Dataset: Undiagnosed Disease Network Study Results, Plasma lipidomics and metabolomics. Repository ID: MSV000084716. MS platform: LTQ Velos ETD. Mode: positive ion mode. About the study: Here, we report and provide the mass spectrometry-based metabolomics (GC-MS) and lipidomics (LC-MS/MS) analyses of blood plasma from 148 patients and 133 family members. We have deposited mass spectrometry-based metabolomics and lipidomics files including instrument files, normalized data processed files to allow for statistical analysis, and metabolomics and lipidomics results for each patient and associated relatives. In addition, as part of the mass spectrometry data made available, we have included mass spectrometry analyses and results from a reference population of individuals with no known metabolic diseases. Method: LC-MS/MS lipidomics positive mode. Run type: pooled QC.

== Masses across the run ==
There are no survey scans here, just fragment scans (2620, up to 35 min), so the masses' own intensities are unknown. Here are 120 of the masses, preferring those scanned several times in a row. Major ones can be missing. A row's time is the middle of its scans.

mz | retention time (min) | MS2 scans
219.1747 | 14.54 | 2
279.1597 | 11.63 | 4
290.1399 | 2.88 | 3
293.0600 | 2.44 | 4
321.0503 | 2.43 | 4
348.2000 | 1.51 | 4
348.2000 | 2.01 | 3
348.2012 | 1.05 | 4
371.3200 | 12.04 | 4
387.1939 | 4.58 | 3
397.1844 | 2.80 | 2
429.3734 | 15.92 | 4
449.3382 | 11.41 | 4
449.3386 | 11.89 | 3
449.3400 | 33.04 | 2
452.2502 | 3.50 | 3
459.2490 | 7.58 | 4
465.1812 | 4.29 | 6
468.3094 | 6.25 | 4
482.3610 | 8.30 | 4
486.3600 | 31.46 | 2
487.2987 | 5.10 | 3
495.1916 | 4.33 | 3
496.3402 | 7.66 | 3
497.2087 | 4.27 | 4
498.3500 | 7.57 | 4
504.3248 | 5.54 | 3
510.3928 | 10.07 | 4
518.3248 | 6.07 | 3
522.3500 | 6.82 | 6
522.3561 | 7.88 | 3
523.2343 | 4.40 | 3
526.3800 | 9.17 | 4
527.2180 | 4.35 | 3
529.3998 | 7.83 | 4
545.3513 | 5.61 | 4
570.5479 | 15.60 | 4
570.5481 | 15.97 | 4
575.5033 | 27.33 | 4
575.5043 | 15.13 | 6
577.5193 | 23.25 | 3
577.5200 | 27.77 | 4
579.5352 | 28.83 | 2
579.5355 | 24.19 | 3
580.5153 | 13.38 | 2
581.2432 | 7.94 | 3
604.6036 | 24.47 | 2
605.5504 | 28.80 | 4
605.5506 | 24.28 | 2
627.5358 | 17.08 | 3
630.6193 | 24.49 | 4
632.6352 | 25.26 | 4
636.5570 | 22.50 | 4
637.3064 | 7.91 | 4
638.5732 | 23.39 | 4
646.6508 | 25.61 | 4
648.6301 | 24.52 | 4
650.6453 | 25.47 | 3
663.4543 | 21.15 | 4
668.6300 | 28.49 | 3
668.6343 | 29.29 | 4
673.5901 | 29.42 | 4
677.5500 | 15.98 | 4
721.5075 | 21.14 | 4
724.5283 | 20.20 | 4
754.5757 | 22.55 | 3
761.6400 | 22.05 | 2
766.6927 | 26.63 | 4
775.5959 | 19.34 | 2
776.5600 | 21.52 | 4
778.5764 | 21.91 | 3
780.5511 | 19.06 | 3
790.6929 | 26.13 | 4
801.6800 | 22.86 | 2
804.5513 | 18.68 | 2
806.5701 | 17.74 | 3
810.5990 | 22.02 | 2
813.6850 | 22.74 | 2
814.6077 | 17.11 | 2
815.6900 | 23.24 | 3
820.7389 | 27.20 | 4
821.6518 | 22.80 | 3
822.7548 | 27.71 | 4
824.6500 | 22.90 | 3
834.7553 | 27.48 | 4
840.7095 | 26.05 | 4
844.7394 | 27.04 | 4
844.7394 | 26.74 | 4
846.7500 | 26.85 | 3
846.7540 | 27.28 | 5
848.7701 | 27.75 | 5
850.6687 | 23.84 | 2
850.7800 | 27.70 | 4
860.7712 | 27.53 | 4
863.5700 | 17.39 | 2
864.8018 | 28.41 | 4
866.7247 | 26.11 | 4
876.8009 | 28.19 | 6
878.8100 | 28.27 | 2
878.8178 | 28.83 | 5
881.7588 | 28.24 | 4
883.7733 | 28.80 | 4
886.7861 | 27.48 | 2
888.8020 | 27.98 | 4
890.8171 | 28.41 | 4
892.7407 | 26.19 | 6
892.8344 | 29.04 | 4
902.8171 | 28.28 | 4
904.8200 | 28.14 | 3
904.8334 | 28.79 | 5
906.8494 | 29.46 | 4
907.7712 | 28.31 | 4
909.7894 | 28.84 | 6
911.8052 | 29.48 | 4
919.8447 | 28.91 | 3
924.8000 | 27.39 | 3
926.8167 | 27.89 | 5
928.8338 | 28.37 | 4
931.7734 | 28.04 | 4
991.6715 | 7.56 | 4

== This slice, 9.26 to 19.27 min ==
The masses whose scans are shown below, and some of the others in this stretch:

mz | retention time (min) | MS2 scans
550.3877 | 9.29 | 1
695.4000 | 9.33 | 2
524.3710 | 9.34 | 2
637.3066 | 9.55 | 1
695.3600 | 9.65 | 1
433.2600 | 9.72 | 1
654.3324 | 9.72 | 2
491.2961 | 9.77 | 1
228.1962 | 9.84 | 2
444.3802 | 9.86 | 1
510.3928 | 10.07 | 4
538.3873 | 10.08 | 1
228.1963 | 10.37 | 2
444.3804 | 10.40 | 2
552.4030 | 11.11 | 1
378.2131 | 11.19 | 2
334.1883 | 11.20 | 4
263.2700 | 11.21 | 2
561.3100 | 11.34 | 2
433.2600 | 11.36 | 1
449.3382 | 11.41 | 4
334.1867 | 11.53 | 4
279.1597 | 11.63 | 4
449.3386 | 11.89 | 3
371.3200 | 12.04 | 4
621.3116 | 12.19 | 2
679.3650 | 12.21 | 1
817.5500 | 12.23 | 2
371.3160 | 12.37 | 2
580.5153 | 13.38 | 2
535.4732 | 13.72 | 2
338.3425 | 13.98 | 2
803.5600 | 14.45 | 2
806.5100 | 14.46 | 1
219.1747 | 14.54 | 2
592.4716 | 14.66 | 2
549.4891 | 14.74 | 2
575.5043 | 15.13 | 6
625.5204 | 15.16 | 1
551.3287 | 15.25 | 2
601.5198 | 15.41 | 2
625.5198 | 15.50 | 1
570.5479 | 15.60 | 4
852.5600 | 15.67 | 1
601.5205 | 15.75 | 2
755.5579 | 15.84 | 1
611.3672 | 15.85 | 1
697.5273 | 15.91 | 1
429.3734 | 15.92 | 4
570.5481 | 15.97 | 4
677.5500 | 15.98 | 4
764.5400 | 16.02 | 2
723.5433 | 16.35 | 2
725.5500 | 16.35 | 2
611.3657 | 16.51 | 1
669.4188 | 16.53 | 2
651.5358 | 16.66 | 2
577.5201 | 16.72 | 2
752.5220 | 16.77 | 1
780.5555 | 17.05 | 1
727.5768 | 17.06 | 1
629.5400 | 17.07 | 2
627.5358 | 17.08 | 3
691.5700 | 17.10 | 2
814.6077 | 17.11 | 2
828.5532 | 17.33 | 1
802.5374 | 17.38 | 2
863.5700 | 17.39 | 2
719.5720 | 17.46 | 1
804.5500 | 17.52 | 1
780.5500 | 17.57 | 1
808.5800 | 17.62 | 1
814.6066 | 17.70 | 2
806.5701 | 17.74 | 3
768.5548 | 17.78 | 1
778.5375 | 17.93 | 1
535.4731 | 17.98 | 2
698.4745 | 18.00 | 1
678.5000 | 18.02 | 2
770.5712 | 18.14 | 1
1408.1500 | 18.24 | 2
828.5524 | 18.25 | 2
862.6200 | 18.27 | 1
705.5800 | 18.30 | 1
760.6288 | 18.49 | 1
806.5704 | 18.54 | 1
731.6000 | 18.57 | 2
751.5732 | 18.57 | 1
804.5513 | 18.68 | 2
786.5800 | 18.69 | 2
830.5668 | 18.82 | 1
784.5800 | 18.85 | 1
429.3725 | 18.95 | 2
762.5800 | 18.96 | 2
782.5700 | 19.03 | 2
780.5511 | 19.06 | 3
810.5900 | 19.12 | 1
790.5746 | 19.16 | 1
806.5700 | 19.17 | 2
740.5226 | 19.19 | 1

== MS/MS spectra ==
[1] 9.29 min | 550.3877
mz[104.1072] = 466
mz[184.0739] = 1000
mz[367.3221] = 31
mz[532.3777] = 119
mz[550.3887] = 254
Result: Lipid: LPC 20:1 (C28H56NO7P, [M+H]+).
Peaks: m/z 104.1072 C5H14NO+; m/z 184.0739 C5H15NO4P+; m/z 532.3777 C28H55NO6P+; m/z 550.3887 precursor

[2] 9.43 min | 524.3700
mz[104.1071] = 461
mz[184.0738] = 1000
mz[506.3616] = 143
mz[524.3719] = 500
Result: [M+H]+ of LPC 18:0, C26H54NO7P (rule-based lipid annotation). The spectrum gives chain length, not branching or attachment site.
Peaks: m/z 104.1071 C5H14NO+; m/z 184.0738 C5H15NO4P+; m/z 506.3616 C26H53NO6P+; m/z 524.3719 precursor

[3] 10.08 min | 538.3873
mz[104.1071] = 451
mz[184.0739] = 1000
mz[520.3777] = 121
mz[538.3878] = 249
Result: Lipid: LPC 19:0 (C27H56NO7P, [M+H]+).
Peaks: m/z 104.1071 C5H14NO+; m/z 184.0739 C5H15NO4P+; m/z 520.3777 C27H55NO6P+; m/z 538.3878 precursor

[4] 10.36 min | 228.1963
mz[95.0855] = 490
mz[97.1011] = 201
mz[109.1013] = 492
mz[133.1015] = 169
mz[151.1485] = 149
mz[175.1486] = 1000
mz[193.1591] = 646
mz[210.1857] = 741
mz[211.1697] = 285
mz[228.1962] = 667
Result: Ion formula C13H26NO2+; adduct and structure open. (p = 1.00). Likely class: Fatty Acyls.
Peaks: m/z 95.0855 C7H11+; m/z 97.1011 C7H13+; m/z 109.1013 C8H13+; m/z 133.1015 C10H13+; m/z 151.1485 C11H19+; m/z 175.1486 C13H19+; m/z 193.1591 C13H21O+; m/z 210.1857 C13H24NO+; m/z 211.1697 C13H23O2+; m/z 228.1962 precursor

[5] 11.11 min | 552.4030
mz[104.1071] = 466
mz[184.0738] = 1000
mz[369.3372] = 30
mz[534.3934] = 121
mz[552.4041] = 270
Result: Level 3: LPC 20:0 | C28H58NO7P | [M+H]+. The spectrum gives chain length, not branching or attachment site.
Peaks: m/z 104.1071 C5H14NO+; m/z 184.0738 C5H15NO4P+; m/z 534.3934 C28H57NO6P+; m/z 552.4041 precursor

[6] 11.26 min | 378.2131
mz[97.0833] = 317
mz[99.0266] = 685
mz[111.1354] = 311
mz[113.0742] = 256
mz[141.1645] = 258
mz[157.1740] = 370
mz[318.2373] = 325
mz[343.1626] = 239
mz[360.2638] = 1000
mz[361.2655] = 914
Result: Low-mass fragments fit 141.1645 C10H21+.

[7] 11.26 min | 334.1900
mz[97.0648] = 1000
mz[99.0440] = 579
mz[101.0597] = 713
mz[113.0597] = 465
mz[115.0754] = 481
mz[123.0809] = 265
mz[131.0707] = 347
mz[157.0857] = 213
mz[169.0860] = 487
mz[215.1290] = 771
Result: Low-mass fragments fit 131.0707 C6H11O3+, 123.0809 C8H11O+, 115.0754 C6H11O2+, 101.0597 C5H9O2+, 97.0648 C6H9O+.

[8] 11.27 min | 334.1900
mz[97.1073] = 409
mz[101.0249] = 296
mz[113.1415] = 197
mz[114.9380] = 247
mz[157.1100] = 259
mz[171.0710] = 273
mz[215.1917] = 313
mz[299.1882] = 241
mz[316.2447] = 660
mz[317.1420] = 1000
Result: Not annotated.

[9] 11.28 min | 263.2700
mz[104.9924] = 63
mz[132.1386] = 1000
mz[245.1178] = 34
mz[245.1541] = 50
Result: Best ion formula, uncertain: C14H35N2O2+. (p = 0.74).
Peaks: m/z 132.1386 C7H18NO+

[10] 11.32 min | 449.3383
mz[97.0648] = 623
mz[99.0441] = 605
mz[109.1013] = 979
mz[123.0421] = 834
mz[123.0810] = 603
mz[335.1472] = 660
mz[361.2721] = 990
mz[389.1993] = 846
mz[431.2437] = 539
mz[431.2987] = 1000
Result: Best ion formula, uncertain: C26H45N2O4+. This scan alone may not settle the call.

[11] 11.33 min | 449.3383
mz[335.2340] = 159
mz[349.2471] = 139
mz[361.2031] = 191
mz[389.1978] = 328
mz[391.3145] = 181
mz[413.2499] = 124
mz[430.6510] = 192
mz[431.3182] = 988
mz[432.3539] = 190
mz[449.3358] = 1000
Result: Best ion formula, uncertain: C26H45N2O4+. This scan alone may not settle the call. Some main peaks are unassigned, so the spectrum may be mixed.

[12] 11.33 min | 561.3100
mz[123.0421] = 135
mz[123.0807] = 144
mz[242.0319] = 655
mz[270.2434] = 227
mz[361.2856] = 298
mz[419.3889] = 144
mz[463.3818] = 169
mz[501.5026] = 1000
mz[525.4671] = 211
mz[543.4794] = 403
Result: Low-mass fragments fit 123.0807 C8H11O+.

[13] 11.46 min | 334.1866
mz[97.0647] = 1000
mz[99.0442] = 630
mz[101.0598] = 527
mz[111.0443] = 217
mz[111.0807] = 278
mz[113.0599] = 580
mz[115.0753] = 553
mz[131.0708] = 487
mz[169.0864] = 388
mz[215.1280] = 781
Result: Best ion formula, uncertain: C15H28NO7+. The call may need more than this one scan. (p = 0.80).
Peaks: m/z 97.0647 C6H9O+; m/z 99.0442 C5H7O2+; m/z 101.0598 C5H9O2+; m/z 111.0443 C6H7O2+; m/z 111.0807 C7H11O+; m/z 113.0599 C6H9O2+; m/z 115.0753 C6H11O2+; m/z 131.0708 C6H11O3+; m/z 169.0864 C9H13O3+; m/z 215.1280 C11H19O4+

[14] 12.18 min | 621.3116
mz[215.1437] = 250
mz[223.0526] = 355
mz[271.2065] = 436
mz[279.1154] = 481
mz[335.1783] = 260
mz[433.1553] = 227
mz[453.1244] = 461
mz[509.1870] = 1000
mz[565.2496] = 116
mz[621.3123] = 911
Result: Likely formula C33H50O7P2 ([M+H]+, ion C33H51O7P2+). (p = 0.96). Likely class: Benzene and substituted derivatives.
Peaks: m/z 215.1437 C15H19O+; m/z 223.0526 C11H12O3P+; m/z 271.2065 C19H27O+; m/z 279.1154 C15H20O3P+; m/z 335.1783 C19H28O3P+; m/z 433.1553 C19H31O7P2+; m/z 453.1244 C21H27O7P2+; m/z 509.1870 C25H35O7P2+; m/z 565.2496 C29H43O7P2+; m/z 621.3123 precursor

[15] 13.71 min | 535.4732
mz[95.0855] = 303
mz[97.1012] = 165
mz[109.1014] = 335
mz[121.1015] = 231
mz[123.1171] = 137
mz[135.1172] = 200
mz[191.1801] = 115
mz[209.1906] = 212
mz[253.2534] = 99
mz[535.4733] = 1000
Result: Ion formula C34H63O4+; adduct and structure open. (p = 0.95). Likely class: Glycerolipids.
Peaks: m/z 95.0855 C7H11+; m/z 97.1012 C7H13+; m/z 109.1014 C8H13+; m/z 121.1015 C9H13+; m/z 123.1171 C9H15+; m/z 135.1172 C10H15+; m/z 191.1801 C14H23+; m/z 209.1906 C14H25O+; m/z 253.2534 C17H33O+; m/z 535.4733 precursor

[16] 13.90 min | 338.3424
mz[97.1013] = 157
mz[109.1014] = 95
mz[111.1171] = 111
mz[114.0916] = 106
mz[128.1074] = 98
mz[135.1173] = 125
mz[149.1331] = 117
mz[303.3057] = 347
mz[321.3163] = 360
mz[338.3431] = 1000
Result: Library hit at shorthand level: FA 22:1 amide | C22H43NO | [M+H]+. The chain is known only by its carbons and double bonds.
Peaks: m/z 97.1013 C7H13+; m/z 109.1014 C8H13+; m/z 111.1171 C8H15+; m/z 114.0916 C6H12NO+; m/z 128.1074 C7H14NO+; m/z 135.1173 C10H15+; m/z 149.1331 C11H17+; m/z 303.3057 C22H39+; m/z 321.3163 C22H41O+; m/z 338.3431 precursor

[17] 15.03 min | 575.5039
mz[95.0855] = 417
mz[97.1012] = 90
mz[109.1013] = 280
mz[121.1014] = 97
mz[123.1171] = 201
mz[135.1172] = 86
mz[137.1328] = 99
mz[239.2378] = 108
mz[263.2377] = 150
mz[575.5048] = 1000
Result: Ion formula C37H67O4+; adduct and structure open. (p = 0.99).
Peaks: m/z 95.0855 C7H11+; m/z 97.1012 C7H13+; m/z 109.1013 C8H13+; m/z 121.1014 C9H13+; m/z 123.1171 C9H15+; m/z 135.1172 C10H15+; m/z 137.1328 C10H17+; m/z 239.2378 C16H31O+; m/z 263.2377 C18H31O+; m/z 575.5048 precursor

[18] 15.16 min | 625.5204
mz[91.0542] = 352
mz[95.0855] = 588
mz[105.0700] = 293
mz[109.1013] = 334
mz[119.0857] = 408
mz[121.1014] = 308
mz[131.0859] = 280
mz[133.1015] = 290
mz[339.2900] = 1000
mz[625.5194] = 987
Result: Likely formula C41H70O5 ([M+H-H2O]+, ion C41H69O4+). (p = 0.98). Likely class: Glycerolipids.
Peaks: m/z 91.0542 C7H7+; m/z 95.0855 C7H11+; m/z 105.0700 C8H9+; m/z 109.1013 C8H13+; m/z 119.0857 C9H11+; m/z 121.1014 C9H13+; m/z 131.0859 C10H11+; m/z 133.1015 C10H13+; m/z 339.2900 C21H39O3+; m/z 625.5194 precursor

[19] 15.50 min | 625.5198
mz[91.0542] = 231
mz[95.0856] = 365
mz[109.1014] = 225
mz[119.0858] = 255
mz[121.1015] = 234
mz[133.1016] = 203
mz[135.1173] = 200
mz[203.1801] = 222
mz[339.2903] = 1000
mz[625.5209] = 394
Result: Likely formula C41H70O5 ([M+H-H2O]+, ion C41H69O4+). (p = 0.98). Likely class: Glycerolipids.
Peaks: m/z 91.0542 C7H7+; m/z 95.0856 C7H11+; m/z 109.1014 C8H13+; m/z 119.0858 C9H11+; m/z 121.1015 C9H13+; m/z 133.1016 C10H13+; m/z 135.1173 C10H15+; m/z 203.1801 C15H23+; m/z 339.2903 C21H39O3+; m/z 625.5209 precursor

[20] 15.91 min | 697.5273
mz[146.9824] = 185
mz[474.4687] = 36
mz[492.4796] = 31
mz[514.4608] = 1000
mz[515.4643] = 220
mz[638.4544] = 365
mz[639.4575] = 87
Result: Lipid SM 32:1;O2 (C37H75N2O6P, [M+Na]+); chains and positions are not fixed. (p = 0.96).
Peaks: m/z 146.9824 C2H5NaO4P+; m/z 638.4544 C34H66NNaO6P+

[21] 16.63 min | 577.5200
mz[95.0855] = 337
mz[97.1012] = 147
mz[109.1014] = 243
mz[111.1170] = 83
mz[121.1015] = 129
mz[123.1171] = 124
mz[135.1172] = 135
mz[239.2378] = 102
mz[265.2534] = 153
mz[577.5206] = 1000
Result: Ion formula C37H69O4+; adduct and structure open. (p = 1.00). Likely class: Glycerolipids.
Peaks: m/z 95.0855 C7H11+; m/z 97.1012 C7H13+; m/z 109.1014 C8H13+; m/z 111.1170 C8H15+; m/z 121.1015 C9H13+; m/z 123.1171 C9H15+; m/z 135.1172 C10H15+; m/z 239.2378 C16H31O+; m/z 265.2534 C18H33O+; m/z 577.5206 precursor

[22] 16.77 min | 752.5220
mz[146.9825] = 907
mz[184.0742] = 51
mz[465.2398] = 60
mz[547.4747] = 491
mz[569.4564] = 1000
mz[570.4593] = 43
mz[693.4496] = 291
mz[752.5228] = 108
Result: Likely formula C40H76NO8P ([M+Na]+, ion C40H76NNaO8P+). (p = 0.99). Likely class: Glycerophospholipids.
Peaks: m/z 146.9825 C2H5NaO4P+; m/z 465.2398 C23H39NaO6P+; m/z 547.4747 C35H63O4+; m/z 693.4496 C37H67NaO8P+; m/z 752.5228 precursor

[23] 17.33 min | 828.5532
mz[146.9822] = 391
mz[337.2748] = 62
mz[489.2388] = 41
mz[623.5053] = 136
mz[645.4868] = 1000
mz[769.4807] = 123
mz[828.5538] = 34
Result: Likely formula C46H80NO8P ([M+Na]+, ion C46H80NNaO8P+). (p = 0.99). Likely class: Glycerophospholipids.
Peaks: m/z 146.9822 C2H5NaO4P+; m/z 337.2748 C21H37O3+; m/z 489.2388 C25H39NaO6P+; m/z 623.5053 C41H67O4+; m/z 769.4807 C43H71NaO8P+; m/z 828.5538 precursor

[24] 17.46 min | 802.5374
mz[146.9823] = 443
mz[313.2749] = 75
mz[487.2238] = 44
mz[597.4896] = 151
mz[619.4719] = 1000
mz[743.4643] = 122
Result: Likely formula C44H78NO8P ([M+Na]+, ion C44H78NNaO8P+). (p = 0.99). Likely class: Glycerophospholipids.
Peaks: m/z 146.9823 C2H5NaO4P+; m/z 313.2749 C19H37O3+; m/z 487.2238 C25H37NaO6P+; m/z 597.4896 C39H65O4+; m/z 743.4643 C41H69NaO8P+

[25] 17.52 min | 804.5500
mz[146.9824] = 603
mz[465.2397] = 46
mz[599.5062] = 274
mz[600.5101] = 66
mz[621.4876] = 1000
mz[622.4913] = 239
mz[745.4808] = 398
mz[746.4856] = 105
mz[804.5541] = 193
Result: Likely formula C44H80NO8P ([M+Na]+, ion C44H80NNaO8P+). (p = 0.93). Likely class: Glycerophospholipids.
Peaks: m/z 146.9824 C2H5NaO4P+; m/z 599.5062 C39H67O4+; m/z 745.4808 C41H71NaO8P+; m/z 804.5541 precursor

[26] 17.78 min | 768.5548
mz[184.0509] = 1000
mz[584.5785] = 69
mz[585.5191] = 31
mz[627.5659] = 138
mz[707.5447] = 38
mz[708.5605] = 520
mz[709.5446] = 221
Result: Best ion formula, uncertain: C43H79NO8P+.
Peaks: m/z 584.5785 C40H74NO+; m/z 709.5446 C41H76NO6P+•

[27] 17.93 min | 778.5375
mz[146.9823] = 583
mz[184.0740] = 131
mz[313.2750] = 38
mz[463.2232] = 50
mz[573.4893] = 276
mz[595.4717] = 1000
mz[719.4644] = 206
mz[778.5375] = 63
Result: Best ion formula, uncertain: C42H78NNaO8P+. (p = 0.51). Likely class: Glycerophospholipids.
Peaks: m/z 146.9823 C2H5NaO4P+; m/z 463.2232 C23H37NaO6P+; m/z 573.4893 C37H65O4+; m/z 719.4644 C39H69NaO8P+; m/z 778.5375 precursor

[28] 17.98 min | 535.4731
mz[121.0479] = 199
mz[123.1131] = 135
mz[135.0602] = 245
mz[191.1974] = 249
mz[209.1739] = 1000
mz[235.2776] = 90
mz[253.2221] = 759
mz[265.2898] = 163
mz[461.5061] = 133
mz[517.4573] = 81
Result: Ion formula C34H63O4+; adduct and structure open. This scan alone may not settle the call.

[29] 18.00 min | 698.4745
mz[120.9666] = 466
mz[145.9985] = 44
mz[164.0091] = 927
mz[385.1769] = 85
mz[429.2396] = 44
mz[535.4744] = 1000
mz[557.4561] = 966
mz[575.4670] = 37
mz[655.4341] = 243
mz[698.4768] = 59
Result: Likely formula C36H70NO8P ([M+Na]+, ion C36H70NNaO8P+). (p = 0.99). Likely class: Glycerophospholipids.
Peaks: m/z 145.9985 C2H6NNaO3P+; m/z 164.0091 C2H8NNaO4P+; m/z 385.1769 C17H31NaO6P+; m/z 535.4744 C34H63O4+; m/z 557.4561 C34H62NaO4+; m/z 655.4341 C34H65NaO8P+; m/z 698.4768 precursor

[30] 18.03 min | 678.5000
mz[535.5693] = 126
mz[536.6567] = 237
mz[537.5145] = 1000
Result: Likely inorganic or metal-containing ion. (p = 0.80)

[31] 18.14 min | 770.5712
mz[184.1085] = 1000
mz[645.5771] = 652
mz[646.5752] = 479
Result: Best ion formula, uncertain: C43H81NO8P+.

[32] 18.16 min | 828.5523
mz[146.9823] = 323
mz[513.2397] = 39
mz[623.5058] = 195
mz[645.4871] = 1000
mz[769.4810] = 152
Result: Likely formula C46H80NO8P ([M+Na]+, ion C46H80NNaO8P+). (p = 0.98). Likely class: Glycerophospholipids.
Peaks: m/z 146.9823 C2H5NaO4P+; m/z 623.5058 C41H67O4+; m/z 769.4810 C43H71NaO8P+

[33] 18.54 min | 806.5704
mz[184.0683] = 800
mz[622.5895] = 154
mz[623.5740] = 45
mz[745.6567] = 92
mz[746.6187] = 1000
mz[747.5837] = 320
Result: Ion formula C46H81NO8P+; adduct and structure open. Some main peaks are unassigned, so the spectrum may be mixed.

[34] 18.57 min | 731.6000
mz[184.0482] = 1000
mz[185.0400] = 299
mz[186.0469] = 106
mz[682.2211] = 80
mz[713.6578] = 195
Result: Best ion formula, uncertain: C41H82N2O6P+. What was isolated is the M+2 isotope of that ion.

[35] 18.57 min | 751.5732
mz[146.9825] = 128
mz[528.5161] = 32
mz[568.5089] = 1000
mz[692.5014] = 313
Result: Lipid SM 36:2;O2 (C41H81N2O6P, [M+Na]+); chains and positions are not fixed. (p = 0.99).
Peaks: m/z 146.9825 C2H5NaO4P+; m/z 692.5014 C38H72NNaO6P+

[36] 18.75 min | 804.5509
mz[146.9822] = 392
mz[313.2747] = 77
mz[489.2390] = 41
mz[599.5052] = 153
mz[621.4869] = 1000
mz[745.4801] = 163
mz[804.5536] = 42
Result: Likely formula C44H80NO8P ([M+Na]+, ion C44H80NNaO8P+). (p = 0.95).
Peaks: m/z 146.9822 C2H5NaO4P+; m/z 313.2747 C19H37O3+; m/z 489.2390 C25H39NaO6P+; m/z 599.5052 C39H67O4+; m/z 745.4801 C41H71NaO8P+; m/z 804.5536 precursor

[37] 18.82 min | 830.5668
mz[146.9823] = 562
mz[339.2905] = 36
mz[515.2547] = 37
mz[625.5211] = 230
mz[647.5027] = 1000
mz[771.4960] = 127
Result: Likely formula C46H82NO8P ([M+Na]+, ion C46H82NNaO8P+). (p = 0.78). Likely class: Glycerophospholipids.
Peaks: m/z 146.9823 C2H5NaO4P+; m/z 625.5211 C41H69O4+; m/z 771.4960 C43H73NaO8P+

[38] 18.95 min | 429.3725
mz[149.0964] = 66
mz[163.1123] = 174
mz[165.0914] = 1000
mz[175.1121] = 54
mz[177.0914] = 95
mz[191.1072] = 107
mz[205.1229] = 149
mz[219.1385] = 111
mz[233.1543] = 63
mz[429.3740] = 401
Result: Ion formula C29H49O2+; adduct and structure open. (p = 0.98). Likely class: Prenol lipids.
Peaks: m/z 149.0964 C10H13O+; m/z 163.1123 C11H15O+; m/z 165.0914 C10H13O2+; m/z 175.1121 C12H15O+; m/z 177.0914 C11H13O2+; m/z 191.1072 C12H15O2+; m/z 205.1229 C13H17O2+; m/z 219.1385 C14H19O2+; m/z 233.1543 C15H21O2+; m/z 429.3740 precursor

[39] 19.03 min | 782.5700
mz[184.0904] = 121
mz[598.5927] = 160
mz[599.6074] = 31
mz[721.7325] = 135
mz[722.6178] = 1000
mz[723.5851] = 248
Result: Best ion formula, uncertain: C44H81NO8P+. This scan alone may not settle the call. Some main peaks are unassigned, so the spectrum may be mixed.

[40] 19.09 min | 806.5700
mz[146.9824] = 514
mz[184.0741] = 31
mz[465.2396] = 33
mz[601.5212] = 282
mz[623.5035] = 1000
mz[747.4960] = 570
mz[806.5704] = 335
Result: Probably PC 36:3, C44H82NO8P, as [M+Na]+. (p = 0.83).
Peaks: m/z 146.9824 C2H5NaO4P+; m/z 601.5212 C39H69O4+; m/z 747.4960 C41H73NaO8P+; m/z 806.5704 precursor

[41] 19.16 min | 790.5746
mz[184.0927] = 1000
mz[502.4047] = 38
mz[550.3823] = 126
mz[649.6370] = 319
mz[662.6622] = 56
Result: Best ion formula, uncertain: C46H81NO7P+. This scan alone may not settle the call.

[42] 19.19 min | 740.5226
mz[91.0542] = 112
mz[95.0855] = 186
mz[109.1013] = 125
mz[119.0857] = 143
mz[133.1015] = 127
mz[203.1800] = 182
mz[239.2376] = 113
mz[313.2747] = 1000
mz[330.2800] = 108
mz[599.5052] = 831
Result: Ion formula C41H75NO8P+; adduct and structure open. (p = 1.00). Likely class: Glycerophospholipids.
Peaks: m/z 91.0542 C7H7+; m/z 95.0855 C7H11+; m/z 109.1013 C8H13+; m/z 119.0857 C9H11+; m/z 133.1015 C10H13+; m/z 203.1800 C15H23+; m/z 239.2376 C16H31O+; m/z 313.2747 C19H37O3+; m/z 330.2800 C22H36NO+; m/z 599.5052 C39H67O4+

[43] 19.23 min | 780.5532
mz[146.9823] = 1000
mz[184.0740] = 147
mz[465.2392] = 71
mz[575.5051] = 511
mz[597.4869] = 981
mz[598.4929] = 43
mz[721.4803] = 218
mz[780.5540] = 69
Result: Likely formula C42H80NO8P ([M+Na]+, ion C42H80NNaO8P+). (p = 0.83). Likely class: Glycerophospholipids.
Peaks: m/z 146.9823 C2H5NaO4P+; m/z 465.2392 C23H39NaO6P+; m/z 575.5051 C37H67O4+; m/z 721.4803 C39H71NaO8P+; m/z 780.5540 precursor

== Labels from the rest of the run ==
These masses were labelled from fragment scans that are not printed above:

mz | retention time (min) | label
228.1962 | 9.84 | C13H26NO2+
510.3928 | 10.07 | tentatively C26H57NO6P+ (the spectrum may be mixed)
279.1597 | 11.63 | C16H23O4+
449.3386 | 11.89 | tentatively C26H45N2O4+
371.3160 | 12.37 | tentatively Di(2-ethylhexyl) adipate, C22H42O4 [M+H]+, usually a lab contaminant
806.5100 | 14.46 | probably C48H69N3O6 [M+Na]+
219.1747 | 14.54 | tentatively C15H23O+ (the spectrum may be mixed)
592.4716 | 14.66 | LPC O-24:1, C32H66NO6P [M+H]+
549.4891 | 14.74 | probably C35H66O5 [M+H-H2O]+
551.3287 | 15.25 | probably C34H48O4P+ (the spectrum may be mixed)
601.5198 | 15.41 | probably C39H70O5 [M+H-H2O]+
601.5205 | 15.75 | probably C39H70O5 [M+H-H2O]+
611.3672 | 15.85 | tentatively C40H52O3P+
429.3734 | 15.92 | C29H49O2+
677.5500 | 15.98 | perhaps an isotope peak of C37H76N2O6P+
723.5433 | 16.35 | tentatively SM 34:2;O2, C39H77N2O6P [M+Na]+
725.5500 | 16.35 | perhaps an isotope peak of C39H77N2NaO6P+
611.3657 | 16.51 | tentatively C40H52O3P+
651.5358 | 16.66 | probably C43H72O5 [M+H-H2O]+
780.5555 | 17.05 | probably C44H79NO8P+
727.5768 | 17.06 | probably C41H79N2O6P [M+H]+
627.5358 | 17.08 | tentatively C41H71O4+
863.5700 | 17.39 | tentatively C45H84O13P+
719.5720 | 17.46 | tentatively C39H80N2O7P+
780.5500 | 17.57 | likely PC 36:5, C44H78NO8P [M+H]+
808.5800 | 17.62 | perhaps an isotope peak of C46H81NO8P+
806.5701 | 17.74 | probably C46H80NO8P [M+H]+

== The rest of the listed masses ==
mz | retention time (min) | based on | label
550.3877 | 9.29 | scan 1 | LPC 20:1, C28H56NO7P [M+H]+
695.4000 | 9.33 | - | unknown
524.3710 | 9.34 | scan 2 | LPC 18:0, C26H54NO7P [M+H]+
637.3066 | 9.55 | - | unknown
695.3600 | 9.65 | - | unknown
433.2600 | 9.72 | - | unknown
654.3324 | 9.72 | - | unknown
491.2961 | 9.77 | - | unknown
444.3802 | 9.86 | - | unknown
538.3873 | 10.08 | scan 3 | LPC 19:0, C27H56NO7P [M+H]+
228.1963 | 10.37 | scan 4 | C13H26NO2+
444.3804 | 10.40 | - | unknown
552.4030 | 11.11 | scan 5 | LPC 20:0, C28H58NO7P [M+H]+
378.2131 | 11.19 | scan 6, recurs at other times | unknown (perhaps background, or a peak's tail)
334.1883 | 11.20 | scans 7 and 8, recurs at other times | unknown (perhaps background, or a peak's tail)
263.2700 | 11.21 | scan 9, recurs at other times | tentatively C14H35N2O2+ (perhaps background, or a peak's tail)
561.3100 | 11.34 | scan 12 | unknown
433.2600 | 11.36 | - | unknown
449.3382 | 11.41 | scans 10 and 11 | tentatively C26H45N2O4+
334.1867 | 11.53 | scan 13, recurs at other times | tentatively C15H28NO7+ (perhaps background, or a peak's tail)
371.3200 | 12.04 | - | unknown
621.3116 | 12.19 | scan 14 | probably C33H50O7P2 [M+H]+
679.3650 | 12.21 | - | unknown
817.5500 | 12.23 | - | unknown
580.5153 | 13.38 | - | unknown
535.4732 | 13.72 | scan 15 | C34H63O4+
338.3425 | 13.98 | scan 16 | putatively FA 22:1 amide, C22H43NO [M+H]+, usually a lab contaminant
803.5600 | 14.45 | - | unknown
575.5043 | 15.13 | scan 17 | C37H67O4+
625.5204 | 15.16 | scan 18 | probably C41H70O5 [M+H-H2O]+
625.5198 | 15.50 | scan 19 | probably C41H70O5 [M+H-H2O]+
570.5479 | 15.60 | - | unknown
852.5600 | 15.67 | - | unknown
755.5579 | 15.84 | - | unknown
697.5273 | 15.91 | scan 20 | SM 32:1;O2, C37H75N2O6P [M+Na]+
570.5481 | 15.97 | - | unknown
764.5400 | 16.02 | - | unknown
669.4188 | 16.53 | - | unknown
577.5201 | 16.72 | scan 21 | C37H69O4+
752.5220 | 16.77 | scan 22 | probably C40H76NO8P [M+Na]+
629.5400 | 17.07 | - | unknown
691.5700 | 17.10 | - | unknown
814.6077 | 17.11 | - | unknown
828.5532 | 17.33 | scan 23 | probably C46H80NO8P [M+Na]+
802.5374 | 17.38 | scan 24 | probably C44H78NO8P [M+Na]+
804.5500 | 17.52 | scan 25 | probably C44H80NO8P [M+Na]+
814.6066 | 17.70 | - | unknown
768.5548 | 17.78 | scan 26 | tentatively C43H79NO8P+
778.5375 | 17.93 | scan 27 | tentatively C42H78NNaO8P+
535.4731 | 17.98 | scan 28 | probably C34H63O4+
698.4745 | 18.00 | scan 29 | probably C36H70NO8P [M+Na]+
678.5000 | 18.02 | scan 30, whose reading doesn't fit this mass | unknown
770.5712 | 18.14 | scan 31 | tentatively C43H81NO8P+
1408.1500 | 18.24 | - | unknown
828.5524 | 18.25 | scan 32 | probably C46H80NO8P [M+Na]+
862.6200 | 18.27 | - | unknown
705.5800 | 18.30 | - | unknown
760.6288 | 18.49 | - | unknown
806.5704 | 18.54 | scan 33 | probably C46H81NO8P+ (the spectrum may be mixed)
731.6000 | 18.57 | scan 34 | perhaps an isotope peak of C41H82N2O6P+
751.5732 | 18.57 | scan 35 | SM 36:2;O2, C41H81N2O6P [M+Na]+
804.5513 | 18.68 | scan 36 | probably C44H80NO8P [M+Na]+
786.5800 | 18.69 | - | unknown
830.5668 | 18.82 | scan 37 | probably C46H82NO8P [M+Na]+
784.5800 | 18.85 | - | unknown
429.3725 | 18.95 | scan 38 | C29H49O2+
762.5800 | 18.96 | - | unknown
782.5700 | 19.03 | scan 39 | tentatively C44H81NO8P+ (the spectrum may be mixed)
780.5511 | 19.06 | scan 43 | probably C42H80NO8P [M+Na]+
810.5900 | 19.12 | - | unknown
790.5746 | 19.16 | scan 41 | tentatively C46H81NO7P+
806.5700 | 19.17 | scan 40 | likely PC 36:3, C44H82NO8P [M+Na]+
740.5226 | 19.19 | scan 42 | C41H75NO8P+